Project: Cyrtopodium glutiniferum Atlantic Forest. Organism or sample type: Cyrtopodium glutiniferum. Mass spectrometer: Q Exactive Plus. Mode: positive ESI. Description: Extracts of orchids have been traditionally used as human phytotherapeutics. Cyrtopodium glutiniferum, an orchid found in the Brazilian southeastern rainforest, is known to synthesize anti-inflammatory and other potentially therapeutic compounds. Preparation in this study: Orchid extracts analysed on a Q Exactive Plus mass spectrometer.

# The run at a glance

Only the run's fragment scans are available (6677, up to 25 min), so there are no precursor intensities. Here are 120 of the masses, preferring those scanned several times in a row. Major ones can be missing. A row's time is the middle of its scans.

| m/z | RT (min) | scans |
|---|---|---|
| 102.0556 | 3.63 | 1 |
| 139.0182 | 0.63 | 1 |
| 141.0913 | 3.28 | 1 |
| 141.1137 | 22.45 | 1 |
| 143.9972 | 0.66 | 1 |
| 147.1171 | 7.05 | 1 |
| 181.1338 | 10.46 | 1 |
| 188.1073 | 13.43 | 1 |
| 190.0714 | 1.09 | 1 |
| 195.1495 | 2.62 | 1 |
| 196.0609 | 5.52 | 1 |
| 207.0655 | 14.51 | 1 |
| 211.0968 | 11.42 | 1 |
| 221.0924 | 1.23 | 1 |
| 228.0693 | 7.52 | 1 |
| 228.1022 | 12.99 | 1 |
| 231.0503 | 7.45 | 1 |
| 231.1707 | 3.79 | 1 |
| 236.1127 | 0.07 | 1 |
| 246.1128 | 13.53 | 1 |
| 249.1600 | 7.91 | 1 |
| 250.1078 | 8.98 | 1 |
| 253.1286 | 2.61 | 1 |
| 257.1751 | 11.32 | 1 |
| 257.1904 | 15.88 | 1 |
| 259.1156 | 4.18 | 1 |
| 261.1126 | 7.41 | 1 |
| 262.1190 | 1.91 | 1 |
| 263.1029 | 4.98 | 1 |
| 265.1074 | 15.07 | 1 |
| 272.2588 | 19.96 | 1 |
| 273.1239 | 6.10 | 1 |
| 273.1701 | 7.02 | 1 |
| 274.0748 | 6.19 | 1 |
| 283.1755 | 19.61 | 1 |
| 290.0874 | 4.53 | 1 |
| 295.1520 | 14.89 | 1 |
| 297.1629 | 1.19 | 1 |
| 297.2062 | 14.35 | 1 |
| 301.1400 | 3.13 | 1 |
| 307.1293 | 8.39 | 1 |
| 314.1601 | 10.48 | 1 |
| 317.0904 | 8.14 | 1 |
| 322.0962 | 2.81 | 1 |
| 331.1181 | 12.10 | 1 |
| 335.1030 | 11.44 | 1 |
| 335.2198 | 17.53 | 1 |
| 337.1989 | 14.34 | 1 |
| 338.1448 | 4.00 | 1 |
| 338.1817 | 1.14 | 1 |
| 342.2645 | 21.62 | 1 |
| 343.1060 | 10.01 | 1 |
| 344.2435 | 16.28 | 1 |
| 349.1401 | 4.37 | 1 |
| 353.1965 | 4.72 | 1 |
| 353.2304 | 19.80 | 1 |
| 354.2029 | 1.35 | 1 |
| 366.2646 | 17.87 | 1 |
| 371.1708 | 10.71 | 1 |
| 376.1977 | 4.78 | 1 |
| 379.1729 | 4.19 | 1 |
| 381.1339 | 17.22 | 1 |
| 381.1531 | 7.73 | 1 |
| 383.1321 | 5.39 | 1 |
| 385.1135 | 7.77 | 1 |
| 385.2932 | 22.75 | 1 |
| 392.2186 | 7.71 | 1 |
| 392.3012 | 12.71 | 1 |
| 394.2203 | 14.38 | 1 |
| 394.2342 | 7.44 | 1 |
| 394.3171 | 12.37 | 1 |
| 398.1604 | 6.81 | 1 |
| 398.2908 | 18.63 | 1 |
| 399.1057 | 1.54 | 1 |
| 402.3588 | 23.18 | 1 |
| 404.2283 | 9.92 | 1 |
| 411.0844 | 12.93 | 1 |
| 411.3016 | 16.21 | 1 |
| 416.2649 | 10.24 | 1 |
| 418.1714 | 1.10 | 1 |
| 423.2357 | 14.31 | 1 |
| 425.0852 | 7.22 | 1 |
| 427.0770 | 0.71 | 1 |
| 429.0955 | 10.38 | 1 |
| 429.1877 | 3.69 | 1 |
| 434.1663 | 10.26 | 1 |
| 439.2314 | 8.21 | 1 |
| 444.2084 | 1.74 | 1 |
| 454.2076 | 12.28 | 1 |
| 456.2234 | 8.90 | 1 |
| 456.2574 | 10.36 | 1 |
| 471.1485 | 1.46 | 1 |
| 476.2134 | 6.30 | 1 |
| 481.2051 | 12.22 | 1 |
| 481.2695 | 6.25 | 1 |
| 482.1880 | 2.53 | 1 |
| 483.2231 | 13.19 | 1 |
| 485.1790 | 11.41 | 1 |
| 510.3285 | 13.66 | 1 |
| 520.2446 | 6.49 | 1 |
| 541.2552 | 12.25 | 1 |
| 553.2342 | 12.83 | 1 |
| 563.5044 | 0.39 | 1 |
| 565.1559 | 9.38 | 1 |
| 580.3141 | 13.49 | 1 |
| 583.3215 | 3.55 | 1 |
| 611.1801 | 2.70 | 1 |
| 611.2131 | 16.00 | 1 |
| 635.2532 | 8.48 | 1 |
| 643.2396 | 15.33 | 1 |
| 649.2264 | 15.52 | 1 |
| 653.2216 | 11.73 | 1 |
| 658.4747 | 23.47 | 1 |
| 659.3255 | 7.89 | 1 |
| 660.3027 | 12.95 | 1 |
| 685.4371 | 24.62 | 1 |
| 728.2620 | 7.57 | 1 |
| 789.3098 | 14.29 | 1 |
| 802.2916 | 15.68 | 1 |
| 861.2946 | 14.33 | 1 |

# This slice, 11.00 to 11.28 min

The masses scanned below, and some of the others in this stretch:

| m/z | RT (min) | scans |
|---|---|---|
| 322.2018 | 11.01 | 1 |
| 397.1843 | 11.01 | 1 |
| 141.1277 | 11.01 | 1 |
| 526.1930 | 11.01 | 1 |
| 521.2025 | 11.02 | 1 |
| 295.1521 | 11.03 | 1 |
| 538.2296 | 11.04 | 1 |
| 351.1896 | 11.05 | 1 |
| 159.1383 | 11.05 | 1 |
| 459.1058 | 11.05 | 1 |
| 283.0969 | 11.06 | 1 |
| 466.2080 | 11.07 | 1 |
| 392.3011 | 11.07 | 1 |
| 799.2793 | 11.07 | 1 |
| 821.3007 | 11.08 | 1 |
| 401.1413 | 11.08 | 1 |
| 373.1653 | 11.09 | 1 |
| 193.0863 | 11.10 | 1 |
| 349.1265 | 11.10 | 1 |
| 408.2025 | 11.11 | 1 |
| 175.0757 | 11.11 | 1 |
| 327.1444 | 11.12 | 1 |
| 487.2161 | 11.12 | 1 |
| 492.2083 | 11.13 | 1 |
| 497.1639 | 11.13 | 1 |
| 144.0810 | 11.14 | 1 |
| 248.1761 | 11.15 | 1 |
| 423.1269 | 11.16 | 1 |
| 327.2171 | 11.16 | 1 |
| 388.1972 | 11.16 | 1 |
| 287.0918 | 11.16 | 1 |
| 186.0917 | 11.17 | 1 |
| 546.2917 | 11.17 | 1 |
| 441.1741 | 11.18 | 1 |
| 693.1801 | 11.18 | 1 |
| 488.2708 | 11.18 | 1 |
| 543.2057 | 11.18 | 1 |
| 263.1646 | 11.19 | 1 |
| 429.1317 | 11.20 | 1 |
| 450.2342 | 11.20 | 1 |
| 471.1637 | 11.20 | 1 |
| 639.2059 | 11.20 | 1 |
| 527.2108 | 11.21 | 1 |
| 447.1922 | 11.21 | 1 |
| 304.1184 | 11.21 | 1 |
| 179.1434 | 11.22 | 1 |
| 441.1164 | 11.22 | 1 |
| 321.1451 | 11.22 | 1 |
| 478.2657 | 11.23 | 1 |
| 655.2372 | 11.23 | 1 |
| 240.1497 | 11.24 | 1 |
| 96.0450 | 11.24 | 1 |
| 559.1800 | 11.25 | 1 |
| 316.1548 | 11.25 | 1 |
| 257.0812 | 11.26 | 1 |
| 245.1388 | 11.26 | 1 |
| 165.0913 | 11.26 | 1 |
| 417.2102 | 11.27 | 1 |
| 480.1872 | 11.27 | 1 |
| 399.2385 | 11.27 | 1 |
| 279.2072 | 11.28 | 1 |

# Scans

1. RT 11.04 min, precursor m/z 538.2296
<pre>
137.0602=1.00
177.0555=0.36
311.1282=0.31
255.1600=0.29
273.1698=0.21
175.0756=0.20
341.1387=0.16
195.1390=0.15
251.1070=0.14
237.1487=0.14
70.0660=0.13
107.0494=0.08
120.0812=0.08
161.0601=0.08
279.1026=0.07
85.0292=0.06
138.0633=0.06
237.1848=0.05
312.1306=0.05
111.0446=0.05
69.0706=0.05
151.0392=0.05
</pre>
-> Likely Dehydrodiconiferyl alcohol 4-O-beta-D-glucopyranoside, COc1cc(C2Oc3c(OC)cc(C=CCO)cc3C2CO)ccc1OC1OC(CO)C(O)C(O)C1O or a close isomer (C26H32O11, [M+NH4]+).
Peak formulas, by exact mass:
279.1026 C18H15O3+
255.1600 C14H23O4+
195.1390 C12H19O2+
177.0555 C10H9O3+
175.0756 C11H11O2+
161.0601 C10H9O2+
151.0392 C8H7O3+
137.0602 C8H9O2+
111.0446 C6H7O2+
107.0494 C7H7O+
85.0292 C4H5O2+
69.0706 C5H9+
Candidates for C26H32O11 [M+NH4]+, with the chance of each:
0.50 Dehydrodiconiferyl alcohol 4-O-beta-D-glucopyranoside, COc1cc(C2Oc3c(OC)cc(C=CCO)cc3C2CO)ccc1OC1OC(CO)C(O)C(O)C1O
0.08 Symplocosin, COc1cc(C2OCC3C(c4ccc(OC5OC(CO)C(O)C(O)C5O)c(OC)c4)OCC23)ccc1O
0.42 something else

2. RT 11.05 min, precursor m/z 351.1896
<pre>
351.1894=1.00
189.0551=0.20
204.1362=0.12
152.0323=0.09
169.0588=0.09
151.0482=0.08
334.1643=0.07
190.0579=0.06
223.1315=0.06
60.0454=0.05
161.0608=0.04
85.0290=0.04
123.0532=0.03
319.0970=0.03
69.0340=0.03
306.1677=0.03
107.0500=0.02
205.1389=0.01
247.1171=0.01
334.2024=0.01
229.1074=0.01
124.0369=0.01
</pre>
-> Ion C16H28N2NaO5+, likely [M+Na]+ of C16H28N2O5; structure open.
Peak formulas, by exact mass:
351.1894 precursor
334.1643 C16H25NNaO5+
229.1074 C11H17O5+
223.1315 C11H20NaO3+
204.1362 C11H19NNaO+
189.0551 C11H9O3+
169.0588 C5H10N2NaO3+
161.0608 C10H9O2+
152.0323 C5H7NNaO3+
151.0482 C5H8N2NaO2+
124.0369 C4H7NNaO2+
123.0532 C4H8N2NaO+
107.0500 C7H7O+
85.0290 C4H5O2+
69.0340 C4H5O+
60.0454 C2H6NO+

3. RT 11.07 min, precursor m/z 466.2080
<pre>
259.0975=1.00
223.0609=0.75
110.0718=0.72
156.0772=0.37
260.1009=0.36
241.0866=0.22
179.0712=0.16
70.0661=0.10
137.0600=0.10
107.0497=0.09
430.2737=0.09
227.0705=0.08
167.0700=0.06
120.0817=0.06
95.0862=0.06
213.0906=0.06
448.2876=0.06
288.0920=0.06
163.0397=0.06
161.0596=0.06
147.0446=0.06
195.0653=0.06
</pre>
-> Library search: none. No confident formula. Fragments with one fitting formula: 156.0772 C6H10N3O2+, 120.0817 C8H10N+, 110.0718 C5H8N3+, 107.0497 C7H7O+, 95.0862 C7H11+.

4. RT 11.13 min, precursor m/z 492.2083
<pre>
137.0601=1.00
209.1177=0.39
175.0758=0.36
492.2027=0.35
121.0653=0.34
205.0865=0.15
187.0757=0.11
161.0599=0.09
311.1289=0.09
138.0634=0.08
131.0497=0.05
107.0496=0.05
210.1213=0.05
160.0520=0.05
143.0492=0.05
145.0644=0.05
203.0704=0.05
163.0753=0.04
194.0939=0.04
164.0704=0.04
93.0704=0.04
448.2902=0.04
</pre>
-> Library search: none. No confident formula. Fragments with one fitting formula: 121.0653 C8H9O+, 107.0496 C7H7O+.

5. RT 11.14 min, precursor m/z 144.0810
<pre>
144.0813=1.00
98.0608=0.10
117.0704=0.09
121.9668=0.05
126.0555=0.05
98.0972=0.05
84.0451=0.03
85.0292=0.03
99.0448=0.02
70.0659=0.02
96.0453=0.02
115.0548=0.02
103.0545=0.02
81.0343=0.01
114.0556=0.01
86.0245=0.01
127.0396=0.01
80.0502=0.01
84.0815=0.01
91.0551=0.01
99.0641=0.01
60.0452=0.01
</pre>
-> Best ion formula, uncertain: C10H10N+.

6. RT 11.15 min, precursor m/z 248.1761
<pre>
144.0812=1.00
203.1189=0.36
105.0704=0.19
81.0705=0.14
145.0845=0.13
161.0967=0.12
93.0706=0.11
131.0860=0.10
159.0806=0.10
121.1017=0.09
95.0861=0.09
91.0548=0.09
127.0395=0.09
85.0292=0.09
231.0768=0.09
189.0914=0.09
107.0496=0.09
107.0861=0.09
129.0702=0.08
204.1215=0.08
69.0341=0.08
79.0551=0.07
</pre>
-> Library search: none. Candidate ion formulas, none certain: C14H22N3O+, score 0.51. Top candidate: [M+H]+ of C14H21N3O. Assuming C14H22N3O+: peaks explained: 203.1189 C12H15N2O+, 161.0967 C11H13O+, 159.0806 C11H11O+, 144.0812 C10H10N+, 131.0860 C10H11+, 129.0702 C10H9+, 121.1017 C9H13+, 107.0861 C8H11+, 107.0496 C7H7O+, 105.0704 C8H9+, 95.0861 C7H11+, 93.0706 C7H9+, 91.0548 C7H7+, 81.0705 C6H9+, 79.0551 C6H7+, 69.0341 C4H5O+. Neutral losses: C2H7N to 203.1189.

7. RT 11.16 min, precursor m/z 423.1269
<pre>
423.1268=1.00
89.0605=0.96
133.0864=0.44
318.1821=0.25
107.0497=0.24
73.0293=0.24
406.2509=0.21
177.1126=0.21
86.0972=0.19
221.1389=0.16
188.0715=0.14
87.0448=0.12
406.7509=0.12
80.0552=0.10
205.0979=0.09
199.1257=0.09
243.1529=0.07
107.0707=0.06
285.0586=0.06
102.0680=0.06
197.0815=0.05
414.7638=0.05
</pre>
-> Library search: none. No confident formula. Fragments with one fitting formula: 133.0864 C6H13O3+, 107.0707 C4H11O3+, 107.0497 C7H7O+, 89.0605 C4H9O2+, 87.0448 C4H7O2+, 86.0972 C5H12N+, 73.0293 C3H5O2+.

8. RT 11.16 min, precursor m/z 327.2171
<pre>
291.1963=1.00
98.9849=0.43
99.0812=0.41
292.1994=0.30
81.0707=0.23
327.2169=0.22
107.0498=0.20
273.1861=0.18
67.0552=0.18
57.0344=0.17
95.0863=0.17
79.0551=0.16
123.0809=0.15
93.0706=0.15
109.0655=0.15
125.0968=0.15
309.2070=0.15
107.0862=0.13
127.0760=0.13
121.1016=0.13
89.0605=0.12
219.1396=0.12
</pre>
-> Ion C18H31O5+, likely [M+H]+ of C18H30O5; structure open.
Peak formulas, by exact mass:
327.2169 precursor
309.2070 C18H29O4+
291.1963 C18H27O3+
273.1861 C18H25O2+
127.0760 C7H11O2+
125.0968 C8H13O+
123.0809 C8H11O+
121.1016 C9H13+
109.0655 C7H9O+
107.0862 C8H11+
107.0498 C7H7O+
99.0812 C6H11O+
95.0863 C7H11+
93.0706 C7H9+
81.0707 C6H9+
79.0551 C6H7+
67.0552 C5H7+
57.0344 C3H5O+

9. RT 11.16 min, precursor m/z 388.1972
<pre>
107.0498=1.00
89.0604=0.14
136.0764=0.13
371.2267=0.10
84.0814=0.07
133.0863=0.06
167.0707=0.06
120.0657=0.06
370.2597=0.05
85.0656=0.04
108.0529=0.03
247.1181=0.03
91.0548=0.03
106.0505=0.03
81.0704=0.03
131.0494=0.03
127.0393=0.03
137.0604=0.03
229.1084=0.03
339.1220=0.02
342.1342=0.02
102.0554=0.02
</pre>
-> Ion C18H30NO8+, likely [M+NH4]+ of C18H26O8; structure open.
Peak formulas, by exact mass:
167.0707 C9H11O3+
133.0863 C6H13O3+
107.0498 C7H7O+
89.0604 C4H9O2+

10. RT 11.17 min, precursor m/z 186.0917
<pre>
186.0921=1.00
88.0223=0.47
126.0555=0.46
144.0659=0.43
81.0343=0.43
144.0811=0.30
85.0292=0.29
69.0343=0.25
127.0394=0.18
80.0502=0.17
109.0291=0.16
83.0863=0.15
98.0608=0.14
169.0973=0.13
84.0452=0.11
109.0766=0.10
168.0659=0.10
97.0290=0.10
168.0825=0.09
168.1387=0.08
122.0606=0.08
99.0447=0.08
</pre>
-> Best ion formula, uncertain: C12H12NO+.

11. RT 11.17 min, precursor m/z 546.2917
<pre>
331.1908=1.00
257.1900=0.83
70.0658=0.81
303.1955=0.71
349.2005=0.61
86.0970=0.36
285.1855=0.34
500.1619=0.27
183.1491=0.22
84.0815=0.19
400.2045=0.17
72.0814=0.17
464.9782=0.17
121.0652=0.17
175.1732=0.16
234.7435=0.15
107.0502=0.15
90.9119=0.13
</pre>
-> The ion is C26H44NO11+.

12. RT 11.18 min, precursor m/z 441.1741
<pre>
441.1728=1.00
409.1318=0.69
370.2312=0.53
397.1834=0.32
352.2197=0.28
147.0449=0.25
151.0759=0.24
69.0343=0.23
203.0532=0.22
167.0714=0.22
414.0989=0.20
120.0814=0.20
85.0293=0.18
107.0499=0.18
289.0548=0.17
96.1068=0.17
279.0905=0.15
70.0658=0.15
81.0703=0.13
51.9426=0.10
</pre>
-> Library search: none. No confident formula. Fragments with one fitting formula: 167.0714 C9H11O3+, 120.0814 C8H10N+, 107.0499 C7H7O+, 85.0293 C4H5O2+, 81.0703 C6H9+, 70.0658 C4H8N+, 69.0343 C4H5O+.

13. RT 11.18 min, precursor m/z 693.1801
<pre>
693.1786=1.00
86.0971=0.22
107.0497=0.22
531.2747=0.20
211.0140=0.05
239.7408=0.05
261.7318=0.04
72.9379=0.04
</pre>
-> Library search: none. No confident formula. Fragments with one fitting formula: 107.0497 C7H7O+, 86.0971 C5H12N+.

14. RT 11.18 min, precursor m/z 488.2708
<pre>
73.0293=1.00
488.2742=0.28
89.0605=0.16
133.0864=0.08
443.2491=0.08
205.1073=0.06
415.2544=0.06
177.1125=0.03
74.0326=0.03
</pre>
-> Best ion formula, uncertain: C20H42NO12+.
Peak formulas, by exact mass:
488.2742 precursor
205.1073 C9H17O5+
133.0864 C6H13O3+
89.0605 C4H9O2+
73.0293 C3H5O2+
Candidates for C20H38O12 [M+NH4]+, with the chance of each:
0.12 O=COCCOCCOCCOCCOCCOCCOCCOCCOCCOC=O (in silico)
0.07 O=C(O)CCOCCOCCOCCOCCOCCOCCOCCOCCC(=O)O
0.81 something else

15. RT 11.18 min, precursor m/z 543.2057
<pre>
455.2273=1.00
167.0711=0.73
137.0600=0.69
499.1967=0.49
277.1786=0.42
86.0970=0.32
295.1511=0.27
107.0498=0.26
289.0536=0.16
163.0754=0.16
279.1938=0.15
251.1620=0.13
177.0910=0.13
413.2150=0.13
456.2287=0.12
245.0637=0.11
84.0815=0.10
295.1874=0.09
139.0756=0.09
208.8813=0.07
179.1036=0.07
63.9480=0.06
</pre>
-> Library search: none. No confident formula. Fragments with one fitting formula: 107.0498 C7H7O+, 86.0970 C5H12N+, 84.0815 C5H10N+.

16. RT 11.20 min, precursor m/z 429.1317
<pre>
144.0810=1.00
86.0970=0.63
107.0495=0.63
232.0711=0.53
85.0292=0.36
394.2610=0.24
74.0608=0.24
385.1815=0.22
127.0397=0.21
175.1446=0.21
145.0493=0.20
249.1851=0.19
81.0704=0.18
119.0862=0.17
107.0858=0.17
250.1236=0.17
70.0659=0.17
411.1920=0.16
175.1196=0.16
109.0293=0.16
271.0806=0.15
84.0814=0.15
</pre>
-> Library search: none. No confident formula. Fragments with one fitting formula: 127.0397 C6H7O3+, 119.0862 C9H11+, 109.0293 C6H5O2+, 107.0858 C8H11+, 107.0495 C7H7O+, 86.0970 C5H12N+, 85.0292 C4H5O2+, 84.0814 C5H10N+, 81.0704 C6H9+, 74.0608 C3H8NO+, 70.0659 C4H8N+.

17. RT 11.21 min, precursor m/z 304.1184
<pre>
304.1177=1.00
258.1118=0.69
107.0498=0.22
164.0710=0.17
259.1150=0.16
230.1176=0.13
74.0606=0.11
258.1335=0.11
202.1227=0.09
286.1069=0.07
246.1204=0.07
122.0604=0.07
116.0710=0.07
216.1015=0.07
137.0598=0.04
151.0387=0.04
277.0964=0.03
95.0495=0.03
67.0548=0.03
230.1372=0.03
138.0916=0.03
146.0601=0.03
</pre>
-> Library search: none. No confident formula. Neutral losses: C2H2O3 to 230.1176. Fragments with one fitting formula: 122.0604 C7H8NO+, 116.0710 C5H10NO2+, 107.0498 C7H7O+, 74.0606 C3H8NO+.

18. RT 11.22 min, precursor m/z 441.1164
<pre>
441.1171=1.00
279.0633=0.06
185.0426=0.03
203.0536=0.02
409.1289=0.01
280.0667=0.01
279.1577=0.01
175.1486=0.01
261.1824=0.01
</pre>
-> Ion C21H22NaO9+, likely [M+Na]+ of C21H22O9; structure open.

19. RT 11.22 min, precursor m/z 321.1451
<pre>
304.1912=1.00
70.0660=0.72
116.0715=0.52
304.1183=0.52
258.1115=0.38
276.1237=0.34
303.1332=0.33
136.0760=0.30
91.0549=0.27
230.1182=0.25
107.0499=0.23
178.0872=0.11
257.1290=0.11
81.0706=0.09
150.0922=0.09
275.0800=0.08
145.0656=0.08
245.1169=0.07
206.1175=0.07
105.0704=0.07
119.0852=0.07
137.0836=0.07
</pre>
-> Best ion formula, uncertain: C16H21N2O5+. Likely class: Carboxylic acids and derivatives.
Peak formulas, by exact mass:
276.1237 C15H18NO4+
257.1290 C15H17N2O2+
230.1182 C14H16NO2+
178.0872 C10H12NO2+
150.0922 C9H12NO+
145.0656 C10H9O+
136.0760 C8H10NO+
119.0852 C9H11+
116.0715 C5H10NO2+
107.0499 C7H7O+
105.0704 C8H9+
91.0549 C7H7+
81.0706 C6H9+
70.0660 C4H8N+

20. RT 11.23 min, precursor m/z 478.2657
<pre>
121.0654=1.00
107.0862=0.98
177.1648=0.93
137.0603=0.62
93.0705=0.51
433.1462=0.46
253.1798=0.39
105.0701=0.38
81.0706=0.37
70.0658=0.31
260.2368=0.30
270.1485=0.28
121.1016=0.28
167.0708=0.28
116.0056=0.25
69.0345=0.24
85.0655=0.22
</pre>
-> Best ion formula, uncertain: C22H40NO10+. A better scan would help confirm this.
Peak formulas, by exact mass:
270.1485 C14H22O5+•
177.1648 C13H21+
167.0708 C9H11O3+
137.0603 C8H9O2+
121.1016 C9H13+
121.0654 C8H9O+
107.0862 C8H11+
105.0701 C8H9+
93.0705 C7H9+
85.0655 C5H9O+
81.0706 C6H9+
69.0345 C4H5O+

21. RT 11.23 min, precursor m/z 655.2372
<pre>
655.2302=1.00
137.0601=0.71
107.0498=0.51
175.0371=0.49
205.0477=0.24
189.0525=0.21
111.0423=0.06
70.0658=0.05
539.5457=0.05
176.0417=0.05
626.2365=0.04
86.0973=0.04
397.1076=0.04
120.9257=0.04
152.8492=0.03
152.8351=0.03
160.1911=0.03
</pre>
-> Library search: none. No confident formula. Fragments with one fitting formula: 107.0498 C7H7O+, 86.0973 C5H12N+, 70.0658 C4H8N+.

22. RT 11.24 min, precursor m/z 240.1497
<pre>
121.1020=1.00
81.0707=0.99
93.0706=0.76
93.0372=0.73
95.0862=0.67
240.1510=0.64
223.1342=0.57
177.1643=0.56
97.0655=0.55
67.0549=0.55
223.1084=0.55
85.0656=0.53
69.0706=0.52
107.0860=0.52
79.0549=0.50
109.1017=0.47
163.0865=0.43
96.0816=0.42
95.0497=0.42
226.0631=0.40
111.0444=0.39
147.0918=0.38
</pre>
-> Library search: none. Candidate ion formulas, none certain: C15H18N3+, score 0.49. Fragments with one fitting formula: 121.1020 C9H13+, 107.0860 C8H11+, 96.0816 C6H10N+, 95.0862 C7H11+, 93.0706 C7H9+, 81.0707 C6H9+, 79.0549 C6H7+, 69.0706 C5H9+, 67.0549 C5H7+.

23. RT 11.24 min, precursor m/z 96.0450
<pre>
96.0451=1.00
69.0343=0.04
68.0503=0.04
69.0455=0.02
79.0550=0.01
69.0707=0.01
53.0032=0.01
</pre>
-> Best ion formula, uncertain: C5H6NO+.
Peak formulas, by exact mass:
96.0451 precursor
69.0343 C4H5O+
68.0503 C4H6N+
53.0032 C3HO+

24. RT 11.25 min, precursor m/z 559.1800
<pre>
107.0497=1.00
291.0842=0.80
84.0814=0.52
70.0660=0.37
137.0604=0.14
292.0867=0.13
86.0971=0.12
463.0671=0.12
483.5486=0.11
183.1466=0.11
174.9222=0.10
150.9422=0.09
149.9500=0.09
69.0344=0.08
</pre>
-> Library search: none. No confident formula. Fragments with one fitting formula: 137.0604 C8H9O2+, 107.0497 C7H7O+, 86.0971 C5H12N+, 84.0814 C5H10N+, 70.0660 C4H8N+.

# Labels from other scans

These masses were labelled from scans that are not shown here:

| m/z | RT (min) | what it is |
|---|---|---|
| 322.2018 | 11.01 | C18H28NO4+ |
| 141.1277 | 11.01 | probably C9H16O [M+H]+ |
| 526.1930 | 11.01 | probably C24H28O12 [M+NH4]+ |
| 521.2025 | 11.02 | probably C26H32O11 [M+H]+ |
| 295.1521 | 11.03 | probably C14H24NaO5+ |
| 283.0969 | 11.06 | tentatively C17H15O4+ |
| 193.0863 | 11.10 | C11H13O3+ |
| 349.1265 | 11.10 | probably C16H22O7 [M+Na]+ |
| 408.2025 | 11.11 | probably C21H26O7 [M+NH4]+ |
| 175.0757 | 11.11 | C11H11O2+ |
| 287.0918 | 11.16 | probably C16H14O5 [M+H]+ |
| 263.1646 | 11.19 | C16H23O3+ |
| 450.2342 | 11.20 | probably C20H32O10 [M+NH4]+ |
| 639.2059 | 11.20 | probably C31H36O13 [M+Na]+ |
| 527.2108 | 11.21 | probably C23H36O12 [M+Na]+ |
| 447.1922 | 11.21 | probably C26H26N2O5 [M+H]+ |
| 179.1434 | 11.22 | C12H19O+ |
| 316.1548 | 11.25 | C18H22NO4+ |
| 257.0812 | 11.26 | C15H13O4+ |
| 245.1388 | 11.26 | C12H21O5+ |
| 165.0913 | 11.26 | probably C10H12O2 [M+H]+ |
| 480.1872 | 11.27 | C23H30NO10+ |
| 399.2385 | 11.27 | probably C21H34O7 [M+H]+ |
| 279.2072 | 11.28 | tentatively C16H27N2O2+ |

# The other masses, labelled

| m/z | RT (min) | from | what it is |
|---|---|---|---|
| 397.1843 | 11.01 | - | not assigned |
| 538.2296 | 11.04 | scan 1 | likely Dehydrodiconiferyl alcohol 4-O-beta-D-glucopyranoside or an isomer, C26H32O11 [M+NH4]+ |
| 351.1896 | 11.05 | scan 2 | probably C16H28N2O5 [M+Na]+ |
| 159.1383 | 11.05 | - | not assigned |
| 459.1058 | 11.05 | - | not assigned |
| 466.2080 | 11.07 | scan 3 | not assigned |
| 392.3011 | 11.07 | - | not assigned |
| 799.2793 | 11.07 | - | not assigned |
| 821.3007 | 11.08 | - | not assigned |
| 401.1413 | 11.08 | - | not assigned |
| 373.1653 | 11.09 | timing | probably [M+H-H2O]+ of the molecule that gives 408.2025 (C21H26O7) |
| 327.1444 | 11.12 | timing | probably [M+H]+ of the molecule that gives 349.1265 (C16H22O7) |
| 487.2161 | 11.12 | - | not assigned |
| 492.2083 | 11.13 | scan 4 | not assigned |
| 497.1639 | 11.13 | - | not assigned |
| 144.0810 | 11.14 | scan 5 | tentatively C10H10N+ |
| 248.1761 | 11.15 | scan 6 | not assigned |
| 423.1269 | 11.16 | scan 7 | not assigned |
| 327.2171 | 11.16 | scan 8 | probably C18H30O5 [M+H]+ |
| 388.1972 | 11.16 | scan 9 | probably C18H26O8 [M+NH4]+ |
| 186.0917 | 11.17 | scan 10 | tentatively C12H12NO+ |
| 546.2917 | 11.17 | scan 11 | probably C26H44NO11+ |
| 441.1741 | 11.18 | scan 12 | not assigned |
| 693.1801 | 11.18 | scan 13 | not assigned |
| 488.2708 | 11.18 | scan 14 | tentatively C20H42NO12+ |
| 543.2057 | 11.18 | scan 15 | not assigned |
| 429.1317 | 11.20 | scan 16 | not assigned |
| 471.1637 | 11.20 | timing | probably [M+K]+ of the molecule that gives 450.2342 (C20H32O10) |
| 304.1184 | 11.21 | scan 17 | not assigned |
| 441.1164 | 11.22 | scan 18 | probably C21H22O9 [M+Na]+ |
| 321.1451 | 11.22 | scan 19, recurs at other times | tentatively C16H21N2O5+ (perhaps background, or a peak's tail) |
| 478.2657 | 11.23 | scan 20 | tentatively C22H40NO10+ |
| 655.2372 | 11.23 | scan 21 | not assigned |
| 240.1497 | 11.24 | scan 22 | not assigned |
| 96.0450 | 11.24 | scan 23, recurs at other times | tentatively C5H6NO+ (perhaps background, or a peak's tail) |
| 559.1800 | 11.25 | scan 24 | not assigned |
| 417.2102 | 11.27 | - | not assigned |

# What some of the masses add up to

- At 11.10 min, 2 masses probably come from one molecule, C16H22O7: 349.1265 [M+Na]+ and 327.1444 [M+H]+.
- At 11.11 min, 2 masses probably come from one molecule, C21H26O7: 408.2025 [M+NH4]+ and 373.1653 [M+H-H2O]+.
- At 11.20 min, 2 masses probably come from one molecule, C20H32O10: 450.2342 [M+NH4]+ and 471.1637 [M+K]+.